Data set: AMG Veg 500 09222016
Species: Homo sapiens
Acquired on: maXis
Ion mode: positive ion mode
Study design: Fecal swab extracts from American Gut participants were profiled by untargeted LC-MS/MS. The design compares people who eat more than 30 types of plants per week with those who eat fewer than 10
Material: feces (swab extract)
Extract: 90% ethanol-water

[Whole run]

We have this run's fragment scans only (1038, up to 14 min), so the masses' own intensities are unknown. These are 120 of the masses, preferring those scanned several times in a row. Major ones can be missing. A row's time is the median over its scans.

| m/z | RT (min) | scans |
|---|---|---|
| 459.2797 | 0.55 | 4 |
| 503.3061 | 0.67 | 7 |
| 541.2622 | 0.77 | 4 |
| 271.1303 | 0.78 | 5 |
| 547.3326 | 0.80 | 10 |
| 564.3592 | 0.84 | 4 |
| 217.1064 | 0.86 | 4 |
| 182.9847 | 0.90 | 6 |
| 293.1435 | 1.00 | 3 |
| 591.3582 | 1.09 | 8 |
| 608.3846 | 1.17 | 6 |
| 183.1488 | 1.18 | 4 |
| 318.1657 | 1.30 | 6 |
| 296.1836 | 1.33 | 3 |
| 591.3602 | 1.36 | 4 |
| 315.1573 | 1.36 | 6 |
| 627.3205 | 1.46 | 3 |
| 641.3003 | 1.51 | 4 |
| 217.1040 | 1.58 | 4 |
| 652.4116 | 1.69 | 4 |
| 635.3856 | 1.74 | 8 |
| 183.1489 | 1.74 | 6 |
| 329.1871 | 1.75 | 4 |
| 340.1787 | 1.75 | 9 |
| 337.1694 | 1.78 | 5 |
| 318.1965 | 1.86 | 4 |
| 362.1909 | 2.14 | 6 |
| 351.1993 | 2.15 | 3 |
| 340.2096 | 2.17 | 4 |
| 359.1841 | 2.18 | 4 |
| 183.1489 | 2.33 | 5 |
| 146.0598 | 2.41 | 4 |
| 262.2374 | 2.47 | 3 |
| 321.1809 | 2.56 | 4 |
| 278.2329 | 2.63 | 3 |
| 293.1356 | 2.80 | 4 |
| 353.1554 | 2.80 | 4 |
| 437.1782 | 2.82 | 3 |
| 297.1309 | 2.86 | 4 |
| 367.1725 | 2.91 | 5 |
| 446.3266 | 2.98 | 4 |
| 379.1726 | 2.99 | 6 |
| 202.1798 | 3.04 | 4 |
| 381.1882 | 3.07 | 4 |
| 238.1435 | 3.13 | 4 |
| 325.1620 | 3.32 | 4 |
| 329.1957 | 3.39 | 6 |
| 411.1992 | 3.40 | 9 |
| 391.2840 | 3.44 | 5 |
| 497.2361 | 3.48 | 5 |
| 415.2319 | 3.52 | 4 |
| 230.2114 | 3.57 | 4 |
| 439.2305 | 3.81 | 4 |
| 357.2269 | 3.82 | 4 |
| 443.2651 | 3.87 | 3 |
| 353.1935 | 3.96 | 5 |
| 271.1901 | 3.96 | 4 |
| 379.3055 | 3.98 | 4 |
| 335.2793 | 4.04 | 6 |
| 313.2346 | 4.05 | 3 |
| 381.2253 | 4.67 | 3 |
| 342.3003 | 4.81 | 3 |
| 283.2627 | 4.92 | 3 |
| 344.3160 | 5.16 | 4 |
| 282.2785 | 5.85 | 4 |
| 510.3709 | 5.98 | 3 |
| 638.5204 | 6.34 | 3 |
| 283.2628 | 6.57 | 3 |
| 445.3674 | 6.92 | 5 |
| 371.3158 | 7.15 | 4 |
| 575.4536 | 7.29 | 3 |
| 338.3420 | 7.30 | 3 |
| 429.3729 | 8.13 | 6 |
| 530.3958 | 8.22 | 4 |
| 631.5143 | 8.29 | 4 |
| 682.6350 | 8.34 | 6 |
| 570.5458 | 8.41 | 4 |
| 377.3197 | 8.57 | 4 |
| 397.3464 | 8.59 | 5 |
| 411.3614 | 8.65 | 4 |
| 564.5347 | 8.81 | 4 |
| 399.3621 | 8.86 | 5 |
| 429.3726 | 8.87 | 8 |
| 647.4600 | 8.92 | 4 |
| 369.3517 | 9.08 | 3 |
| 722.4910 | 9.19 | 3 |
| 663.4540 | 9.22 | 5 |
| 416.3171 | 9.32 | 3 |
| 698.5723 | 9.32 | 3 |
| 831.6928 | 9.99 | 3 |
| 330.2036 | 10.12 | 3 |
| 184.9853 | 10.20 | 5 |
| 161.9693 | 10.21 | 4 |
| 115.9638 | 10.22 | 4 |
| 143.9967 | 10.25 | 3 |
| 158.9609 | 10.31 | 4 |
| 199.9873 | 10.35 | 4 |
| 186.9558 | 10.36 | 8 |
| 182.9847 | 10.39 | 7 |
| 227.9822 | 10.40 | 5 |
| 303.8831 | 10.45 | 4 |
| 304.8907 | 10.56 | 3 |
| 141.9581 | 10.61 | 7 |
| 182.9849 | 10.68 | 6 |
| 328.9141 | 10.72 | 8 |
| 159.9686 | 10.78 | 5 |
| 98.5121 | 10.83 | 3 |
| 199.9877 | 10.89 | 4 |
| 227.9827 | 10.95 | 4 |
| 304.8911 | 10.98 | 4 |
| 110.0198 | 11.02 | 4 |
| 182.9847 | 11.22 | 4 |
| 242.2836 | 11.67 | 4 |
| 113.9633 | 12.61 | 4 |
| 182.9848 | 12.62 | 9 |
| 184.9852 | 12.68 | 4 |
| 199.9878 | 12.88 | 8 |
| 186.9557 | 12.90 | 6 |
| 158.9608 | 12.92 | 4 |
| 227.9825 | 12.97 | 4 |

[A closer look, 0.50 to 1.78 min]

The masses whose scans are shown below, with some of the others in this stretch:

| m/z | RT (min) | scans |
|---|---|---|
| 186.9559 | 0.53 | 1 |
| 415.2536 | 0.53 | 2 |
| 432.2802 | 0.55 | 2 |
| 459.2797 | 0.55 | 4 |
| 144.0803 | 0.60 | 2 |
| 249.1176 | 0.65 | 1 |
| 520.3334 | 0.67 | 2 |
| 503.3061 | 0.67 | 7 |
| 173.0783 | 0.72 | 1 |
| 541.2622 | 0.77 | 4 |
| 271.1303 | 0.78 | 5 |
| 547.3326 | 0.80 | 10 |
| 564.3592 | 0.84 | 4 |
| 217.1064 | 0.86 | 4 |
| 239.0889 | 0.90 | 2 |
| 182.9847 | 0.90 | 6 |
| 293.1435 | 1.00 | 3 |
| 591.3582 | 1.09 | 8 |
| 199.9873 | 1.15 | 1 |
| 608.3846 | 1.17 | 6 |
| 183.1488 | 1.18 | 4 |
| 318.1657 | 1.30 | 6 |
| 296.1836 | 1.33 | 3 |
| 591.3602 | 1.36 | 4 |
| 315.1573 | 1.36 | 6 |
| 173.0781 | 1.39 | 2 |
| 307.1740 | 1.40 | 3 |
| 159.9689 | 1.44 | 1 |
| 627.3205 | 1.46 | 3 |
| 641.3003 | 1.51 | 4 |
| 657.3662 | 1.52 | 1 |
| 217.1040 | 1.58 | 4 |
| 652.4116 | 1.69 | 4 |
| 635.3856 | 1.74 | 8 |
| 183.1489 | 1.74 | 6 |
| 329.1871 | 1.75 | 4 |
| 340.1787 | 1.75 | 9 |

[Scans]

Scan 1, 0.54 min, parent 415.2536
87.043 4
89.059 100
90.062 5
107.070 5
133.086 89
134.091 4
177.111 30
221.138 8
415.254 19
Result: Ion formula C18H39O10+; adduct and structure open.
Fragment ions: 87.043 C4H7O2+; 89.059 C4H9O2+; 107.070 C4H11O3+; 133.086 C6H13O3+; 177.111 C8H17O4+; 221.138 C10H21O5+ (C8H18O5 lost); 415.254 C18H39O10+ (precursor)

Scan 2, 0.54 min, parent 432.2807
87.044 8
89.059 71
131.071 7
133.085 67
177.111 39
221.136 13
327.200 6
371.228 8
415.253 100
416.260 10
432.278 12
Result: [M+NH4]+ of C18H38O10, probably Nonaethylene glycol, OCCOCCOCCOCCOCCOCCOCCOCCOCCO.
Fragment ions: 87.044 C4H7O2+; 89.059 C4H9O2+ from *CCOCCO; 133.085 C6H13O3+ from *CCOCCOCCO; 177.111 C8H17O4+ from *CCOCCOCCOCCO; 327.200 C14H31O8+ from *OCCOCCOCCOCCOCCOCCOCCO; 415.253 C18H39O10+ (NH3 lost); 432.278 C18H42NO10+ (precursor)
Ranked candidates for C18H38O10 [M+NH4]+: Nonaethylene glycol, OCCOCCOCCOCCOCCOCCOCCOCCOCCO (0.86); something else (0.14)

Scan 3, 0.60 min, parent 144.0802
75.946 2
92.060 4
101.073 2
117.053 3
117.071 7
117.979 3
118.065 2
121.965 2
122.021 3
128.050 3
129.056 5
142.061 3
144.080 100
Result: Tentative composition C10H10N+. Possibly formed in the source.

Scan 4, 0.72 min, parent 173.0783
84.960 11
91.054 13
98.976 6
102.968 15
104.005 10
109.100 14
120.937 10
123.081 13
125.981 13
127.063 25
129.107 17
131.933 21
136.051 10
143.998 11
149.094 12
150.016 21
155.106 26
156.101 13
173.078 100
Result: Unknown.

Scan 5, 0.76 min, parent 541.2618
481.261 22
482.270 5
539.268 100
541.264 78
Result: Ion formula C22H46KO12+; adduct and structure open. This ion alone may not settle the call.

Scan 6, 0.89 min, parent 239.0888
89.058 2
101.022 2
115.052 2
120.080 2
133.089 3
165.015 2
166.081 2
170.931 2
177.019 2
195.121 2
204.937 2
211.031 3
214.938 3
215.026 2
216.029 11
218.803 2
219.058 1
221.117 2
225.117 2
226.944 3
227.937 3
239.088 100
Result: Fragments with one fitting formula: 120.080 C8H10N+, 101.022 C4H5O3+.

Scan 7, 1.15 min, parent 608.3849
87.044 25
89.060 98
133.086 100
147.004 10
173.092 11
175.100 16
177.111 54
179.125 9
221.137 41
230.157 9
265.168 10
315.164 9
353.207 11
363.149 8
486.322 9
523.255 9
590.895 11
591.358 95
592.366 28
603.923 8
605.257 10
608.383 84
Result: Ion formula C26H58NO14+; adduct and structure open.
Fragment ions: 87.044 C4H7O2+; 89.060 C4H9O2+; 177.111 C8H17O4+; 221.137 C10H21O5+; 265.168 C15H23NO3+•; 315.164 C12H27O9+; 363.149 C12H27O12+; 591.358 C26H55O14+ (NH3 lost); 608.383 C26H58NO14+ (precursor)

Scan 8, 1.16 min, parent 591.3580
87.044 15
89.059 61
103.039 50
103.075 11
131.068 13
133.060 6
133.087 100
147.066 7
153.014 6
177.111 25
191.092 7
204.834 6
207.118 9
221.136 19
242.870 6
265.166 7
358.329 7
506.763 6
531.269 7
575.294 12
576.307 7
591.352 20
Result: Ion formula C26H55O14+; adduct and structure open. A better scan would help confirm this.
Fragment ions: 87.044 C4H7O2+; 89.059 C4H9O2+; 103.039 C4H7O3+; 103.075 C5H11O2+; 147.066 C6H11O4+; 177.111 C8H17O4+; 191.092 C8H15O5+; 591.352 C26H55O14+ (precursor)

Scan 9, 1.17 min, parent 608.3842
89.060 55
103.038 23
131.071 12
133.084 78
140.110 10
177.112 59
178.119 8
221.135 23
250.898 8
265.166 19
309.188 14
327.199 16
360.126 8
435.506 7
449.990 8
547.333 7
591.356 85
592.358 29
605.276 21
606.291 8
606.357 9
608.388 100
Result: Mass differences fit NH3 to 591.356. Fragments with one fitting formula: 103.038 C4H7O3+, 89.060 C4H9O2+.

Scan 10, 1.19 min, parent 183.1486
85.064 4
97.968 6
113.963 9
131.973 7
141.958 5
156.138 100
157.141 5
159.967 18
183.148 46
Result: Likely formula C10H18N2O ([M+H]+, ion C10H19N2O+).
Fragment ions: 85.064 C5H9O+ (C5H10N2 lost); 156.138 C9H18NO+ (HCN lost); 183.148 C10H19N2O+ (precursor)

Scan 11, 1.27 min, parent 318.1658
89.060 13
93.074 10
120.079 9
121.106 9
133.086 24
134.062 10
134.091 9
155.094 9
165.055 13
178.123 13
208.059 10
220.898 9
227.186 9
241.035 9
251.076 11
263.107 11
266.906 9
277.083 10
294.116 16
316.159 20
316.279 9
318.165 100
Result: Fragments with one fitting formula: 133.086 C6H13O3+, 120.079 C8H10N+, 89.060 C4H9O2+.

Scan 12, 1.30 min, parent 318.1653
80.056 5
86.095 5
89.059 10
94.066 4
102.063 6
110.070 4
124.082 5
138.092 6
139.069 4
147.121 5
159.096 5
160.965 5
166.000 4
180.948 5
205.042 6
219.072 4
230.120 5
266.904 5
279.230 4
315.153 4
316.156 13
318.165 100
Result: Fragments with one fitting formula: 110.070 C5H8N3+, 89.059 C4H9O2+, 86.095 C5H12N+.

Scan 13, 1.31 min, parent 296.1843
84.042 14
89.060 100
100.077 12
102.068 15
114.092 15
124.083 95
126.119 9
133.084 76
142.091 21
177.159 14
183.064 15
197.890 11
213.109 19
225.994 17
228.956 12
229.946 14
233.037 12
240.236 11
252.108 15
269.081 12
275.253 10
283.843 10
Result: Tentative composition C16H26NO4+. A better scan would help confirm this. Some main peaks are unassigned, so the spectrum may be mixed.

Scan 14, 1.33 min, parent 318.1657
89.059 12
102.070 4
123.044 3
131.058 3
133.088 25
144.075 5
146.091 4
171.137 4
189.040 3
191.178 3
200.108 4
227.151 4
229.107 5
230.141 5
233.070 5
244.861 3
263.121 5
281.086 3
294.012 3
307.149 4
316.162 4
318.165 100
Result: Formula candidates: C13H24N3O6+ 0.09. Fragments with one fitting formula: 146.091 C5H12N3O2+, 144.075 C5H10N3O2+, 123.044 C7H7O2+, 89.059 C4H9O2+.

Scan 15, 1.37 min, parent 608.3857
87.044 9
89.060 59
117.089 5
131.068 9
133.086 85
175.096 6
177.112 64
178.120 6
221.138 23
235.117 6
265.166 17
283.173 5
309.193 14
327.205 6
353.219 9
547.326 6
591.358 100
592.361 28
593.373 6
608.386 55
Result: [M+NH4]+ of C26H54O14, probably HO-PEG13-OH, OCCOCCOCCOCCOCCOCCOCCOCCOCCOCCOCCOCCOCCO.
Fragment ions: 87.044 C4H7O2+; 89.060 C4H9O2+ from *CCOCCO; 133.086 C6H13O3+ from *CCOCCOCCO; 175.096 C8H15O4+; 177.112 C8H17O4+ from *CCOCCOCCOCCO; 221.138 C10H21O5+ from *CCOCCOCCOCCOCCO; 235.117 C10H19O6+; 265.166 C15H23NO3+•; 283.173 C12H27O7+ from *OCCOCCOCCOCCOCCOCCO; 309.193 C17H27NO4+•; 591.358 C26H55O14+ (NH3 lost); 608.386 C26H58NO14+ (precursor)
Ranked candidates for C26H54O14 [M+NH4]+: HO-PEG13-OH, OCCOCCOCCOCCOCCOCCOCCOCCOCCOCCOCCOCCOCCO (0.85); something else (0.15)

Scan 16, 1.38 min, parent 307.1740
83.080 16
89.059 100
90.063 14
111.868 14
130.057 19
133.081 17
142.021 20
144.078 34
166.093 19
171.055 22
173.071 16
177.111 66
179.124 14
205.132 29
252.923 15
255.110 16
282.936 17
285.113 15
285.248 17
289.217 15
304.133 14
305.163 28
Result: Fragments with one fitting formula: 89.059 C4H9O2+.

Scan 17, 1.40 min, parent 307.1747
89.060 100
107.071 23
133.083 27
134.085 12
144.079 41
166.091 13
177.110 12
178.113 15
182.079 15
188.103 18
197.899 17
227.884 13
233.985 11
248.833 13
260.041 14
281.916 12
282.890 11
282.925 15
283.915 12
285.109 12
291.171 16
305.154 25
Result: Fragments with one fitting formula: 89.060 C4H9O2+.

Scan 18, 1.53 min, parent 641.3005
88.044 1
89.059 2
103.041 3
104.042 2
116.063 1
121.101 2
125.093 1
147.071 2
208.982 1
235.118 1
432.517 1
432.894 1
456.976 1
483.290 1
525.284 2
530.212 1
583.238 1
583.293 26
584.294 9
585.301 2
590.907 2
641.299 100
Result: Fragments with one fitting formula: 121.101 C9H13+, 89.059 C4H9O2+.

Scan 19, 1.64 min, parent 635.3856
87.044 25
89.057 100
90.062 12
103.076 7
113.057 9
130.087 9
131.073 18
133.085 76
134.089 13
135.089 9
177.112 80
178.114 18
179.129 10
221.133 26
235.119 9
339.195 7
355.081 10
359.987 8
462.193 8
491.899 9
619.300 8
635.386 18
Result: Tentative composition C28H59O15+. A better scan would help confirm this.

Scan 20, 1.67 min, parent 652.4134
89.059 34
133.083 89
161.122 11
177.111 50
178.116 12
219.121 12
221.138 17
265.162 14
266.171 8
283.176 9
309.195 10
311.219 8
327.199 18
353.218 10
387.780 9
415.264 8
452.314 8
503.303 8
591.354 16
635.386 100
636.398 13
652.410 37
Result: [M+NH4]+ of C28H58O15, probably HO-PEG14-OH, OCCOCCOCCOCCOCCOCCOCCOCCOCCOCCOCCOCCOCCOCCO. Class: Organooxygen compounds.
Fragment ions: 89.059 C4H9O2+ from *CCOCCO; 177.111 C8H17O4+ from *CCOCCOCCOCCO; 219.121 C10H19O5+; 221.138 C10H21O5+ from *CCOCCOCCOCCOCCO; 283.176 C12H27O7+ from *OCCOCCOCCOCCOCCOCCO; 311.219 C18H31O4+; 327.199 C14H31O8+ from *OCCOCCOCCOCCOCCOCCOCCO; 503.303 C22H47O12+ from *OCCOCCOCCOCCOCCOCCOCCOCCOCCOCCOCCO; 591.354 C26H55O14+ from *OCCOCCOCCOCCOCCOCCOCCOCCOCCOCCOCCOCCOCCO; 635.386 C28H59O15+ (NH3 lost); 652.410 C28H62NO15+ (precursor)
Ranked candidates for C28H58O15 [M+NH4]+: HO-PEG14-OH, OCCOCCOCCOCCOCCOCCOCCOCCOCCOCCOCCOCCOCCOCCO (0.82); something else (0.18)

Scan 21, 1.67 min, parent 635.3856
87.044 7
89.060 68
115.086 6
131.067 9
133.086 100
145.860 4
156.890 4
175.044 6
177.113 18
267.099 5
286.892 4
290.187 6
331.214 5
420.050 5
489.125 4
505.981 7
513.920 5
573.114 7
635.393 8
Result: Elutes with scan 20, and together they fit one molecule, C28H58O15, as [M+NH4]+ there and [M+H]+ here. [M+H]+ of C28H58O15; best candidate, uncertain: HO-PEG14-OH, OCCOCCOCCOCCOCCOCCOCCOCCOCCOCCOCCOCCOCCOCCO. A better scan would help confirm this.
Fragment ions: 87.044 C4H7O2+; 89.060 C4H9O2+; 133.086 C6H13O3+; 267.099 C17H15O3+
Ranked candidates for C28H58O15 [M+H]+: HO-PEG14-OH, OCCOCCOCCOCCOCCOCCOCCOCCOCCOCCOCCOCCOCCOCCO (0.63); something else (0.37)

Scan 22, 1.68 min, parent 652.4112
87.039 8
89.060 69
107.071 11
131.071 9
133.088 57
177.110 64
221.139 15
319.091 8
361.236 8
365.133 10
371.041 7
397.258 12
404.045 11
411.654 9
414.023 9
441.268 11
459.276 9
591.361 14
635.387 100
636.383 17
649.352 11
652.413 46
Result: Ion formula C28H62NO15+; adduct and structure open.

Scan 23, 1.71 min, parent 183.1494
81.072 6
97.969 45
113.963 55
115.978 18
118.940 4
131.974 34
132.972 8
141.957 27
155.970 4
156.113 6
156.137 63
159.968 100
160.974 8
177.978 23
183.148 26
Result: Likely formula C10H18N2O ([M+H]+, ion C10H19N2O+). Some main peaks are unassigned, so the spectrum may be mixed.

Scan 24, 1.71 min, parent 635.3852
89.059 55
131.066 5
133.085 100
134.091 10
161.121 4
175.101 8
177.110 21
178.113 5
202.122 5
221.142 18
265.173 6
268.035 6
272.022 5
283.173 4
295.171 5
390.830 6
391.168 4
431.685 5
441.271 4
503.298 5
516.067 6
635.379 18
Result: Appears at about the same time as scan 20, and the two masses fit one molecule, C28H58O15, as [M+NH4]+ there and [M+H]+ here. [M+H]+ of C28H58O15, probably HO-PEG14-OH, OCCOCCOCCOCCOCCOCCOCCOCCOCCOCCOCCOCCOCCOCCO. A better scan would help confirm this.
Fragment ions: 89.059 C4H9O2+ from *CCOCCO; 133.085 C6H13O3+ from *CCOCCOCCO; 177.110 C8H17O4+ from *CCOCCOCCOCCO; 283.173 C12H27O7+ from *OCCOCCOCCOCCOCCOCCO; 635.379 C28H59O15+ (precursor)
Ranked candidates for C28H58O15 [M+H]+: HO-PEG14-OH, OCCOCCOCCOCCOCCOCCOCCOCCOCCOCCOCCOCCOCCOCCO (0.77); something else (0.23)

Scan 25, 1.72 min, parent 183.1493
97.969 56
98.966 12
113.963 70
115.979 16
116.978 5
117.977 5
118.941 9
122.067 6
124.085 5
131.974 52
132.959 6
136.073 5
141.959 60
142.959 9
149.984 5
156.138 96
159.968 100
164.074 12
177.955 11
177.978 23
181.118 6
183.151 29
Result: Likely formula C10H18N2O ([M+H]+, ion C10H19N2O+). Some main peaks are unassigned, so the spectrum may be mixed.

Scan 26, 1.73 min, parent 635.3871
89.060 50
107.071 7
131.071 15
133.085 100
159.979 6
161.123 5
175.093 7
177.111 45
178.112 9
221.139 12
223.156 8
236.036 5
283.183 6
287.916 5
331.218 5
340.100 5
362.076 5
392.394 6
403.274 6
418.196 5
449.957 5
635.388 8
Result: Comes out with scan 20, and the two masses fit one molecule, C28H58O15, as [M+NH4]+ there and [M+H]+ here. [M+H]+ of C28H58O15, probably HO-PEG14-OH, OCCOCCOCCOCCOCCOCCOCCOCCOCCOCCOCCOCCOCCOCCO. Class: Organooxygen compounds.
Fragment ions: 89.060 C4H9O2+ from *CCOCCO; 133.085 C6H13O3+ from *CCOCCOCCO; 177.111 C8H17O4+ from *CCOCCOCCOCCO; 221.139 C10H21O5+ from *CCOCCOCCOCCOCCO; 635.388 C28H59O15+ (precursor)
Ranked candidates for C28H58O15 [M+H]+: HO-PEG14-OH, OCCOCCOCCOCCOCCOCCOCCOCCOCCOCCOCCOCCOCCOCCO (0.83); something else (0.17)

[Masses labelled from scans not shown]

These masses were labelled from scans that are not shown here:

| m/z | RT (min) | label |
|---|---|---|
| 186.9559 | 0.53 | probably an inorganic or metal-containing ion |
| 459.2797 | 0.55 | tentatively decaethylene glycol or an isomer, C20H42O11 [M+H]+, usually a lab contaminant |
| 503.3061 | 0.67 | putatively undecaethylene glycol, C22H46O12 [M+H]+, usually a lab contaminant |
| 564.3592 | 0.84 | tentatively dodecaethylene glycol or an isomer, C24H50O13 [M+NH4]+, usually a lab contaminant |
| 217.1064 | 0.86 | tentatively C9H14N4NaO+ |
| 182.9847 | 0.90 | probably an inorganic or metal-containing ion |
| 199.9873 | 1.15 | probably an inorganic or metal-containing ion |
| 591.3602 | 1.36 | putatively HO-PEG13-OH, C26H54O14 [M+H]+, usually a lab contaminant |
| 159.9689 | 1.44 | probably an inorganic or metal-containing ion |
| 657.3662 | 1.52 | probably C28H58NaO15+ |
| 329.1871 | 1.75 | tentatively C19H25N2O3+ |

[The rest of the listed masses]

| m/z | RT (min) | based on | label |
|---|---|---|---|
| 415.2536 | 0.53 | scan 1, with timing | probably [M+H]+ of the molecule that gives 432.2802 (likely Nonaethylene glycol), usually a lab contaminant |
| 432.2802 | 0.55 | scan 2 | likely Nonaethylene glycol, C18H38O10 [M+NH4]+, usually a lab contaminant |
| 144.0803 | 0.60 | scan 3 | tentatively C10H10N+ |
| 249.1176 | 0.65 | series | likely a PEG-type polymer or detergent, one of a series with steps of C2H4O |
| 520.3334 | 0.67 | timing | probably [M+NH4]+ of the molecule that gives 503.3061 (putatively undecaethylene glycol), usually a lab contaminant |
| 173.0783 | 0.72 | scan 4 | unknown |
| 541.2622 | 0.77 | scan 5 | probably C22H46KO12+ |
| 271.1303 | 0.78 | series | likely a PEG-type polymer or detergent, one of a series with steps of C2H4O |
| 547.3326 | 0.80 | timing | probably [M+H]+ of the molecule that gives 564.3592 (tentatively dodecaethylene glycol or an isomer), usually a lab contaminant |
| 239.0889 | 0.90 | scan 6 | unknown |
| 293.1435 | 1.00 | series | likely a PEG-type polymer or detergent, one of a series with steps of C2H4O |
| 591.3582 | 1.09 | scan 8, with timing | probably [M+H]+ of the molecule that gives 608.3846 (likely HO-PEG13-OH), usually a lab contaminant |
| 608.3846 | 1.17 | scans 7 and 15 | likely HO-PEG13-OH, C26H54O14 [M+NH4]+, usually a lab contaminant |
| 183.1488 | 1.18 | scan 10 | probably C10H18N2O [M+H]+ |
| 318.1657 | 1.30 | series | likely a PEG-type polymer or detergent, one of a series with steps of C2H4O |
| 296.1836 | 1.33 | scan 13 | tentatively C16H26NO4+ (the spectrum may be mixed) |
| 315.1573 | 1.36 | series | likely a PEG-type polymer or detergent, one of a series with steps of C2H4O |
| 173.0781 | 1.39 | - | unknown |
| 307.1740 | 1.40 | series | likely a PEG-type polymer or detergent, one of a series with steps of C2H4O |
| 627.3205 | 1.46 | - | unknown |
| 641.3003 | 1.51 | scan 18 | unknown |
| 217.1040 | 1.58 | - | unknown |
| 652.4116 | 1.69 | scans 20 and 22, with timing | probably [M+NH4]+ of the molecule that gives 635.3856 (likely HO-PEG14-OH), usually a lab contaminant |
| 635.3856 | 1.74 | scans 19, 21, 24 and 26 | likely HO-PEG14-OH, C28H58O15 [M+H]+, usually a lab contaminant |
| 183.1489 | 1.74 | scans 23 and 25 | probably C10H18N2O [M+H]+ (the spectrum may be mixed) |
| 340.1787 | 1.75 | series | likely a PEG-type polymer or detergent, one of a series with steps of C2H4O |

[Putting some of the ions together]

- At 0.55 min, 2 masses probably come from one molecule, likely Nonaethylene glycol (C18H38O10), usually a lab contaminant: 432.2802 [M+NH4]+ and 415.2536 [M+H]+.
- At 0.67 min, 2 masses probably come from one molecule, putatively undecaethylene glycol (C22H46O12), usually a lab contaminant: 503.3061 [M+H]+ and 520.3334 [M+NH4]+.
- At 0.84 min, 2 masses probably come from one molecule, tentatively dodecaethylene glycol or an isomer (C24H50O13), usually a lab contaminant: 564.3592 [M+NH4]+ and 547.3326 [M+H]+.
- At 1.17 min, 2 masses probably come from one molecule, likely HO-PEG13-OH (C26H54O14), usually a lab contaminant: 608.3846 [M+NH4]+ and 591.3582 [M+H]+.
- At 1.74 min, 2 masses probably come from one molecule, likely HO-PEG14-OH (C28H58O15), usually a lab contaminant: 635.3856 [M+H]+ and 652.4116 [M+NH4]+.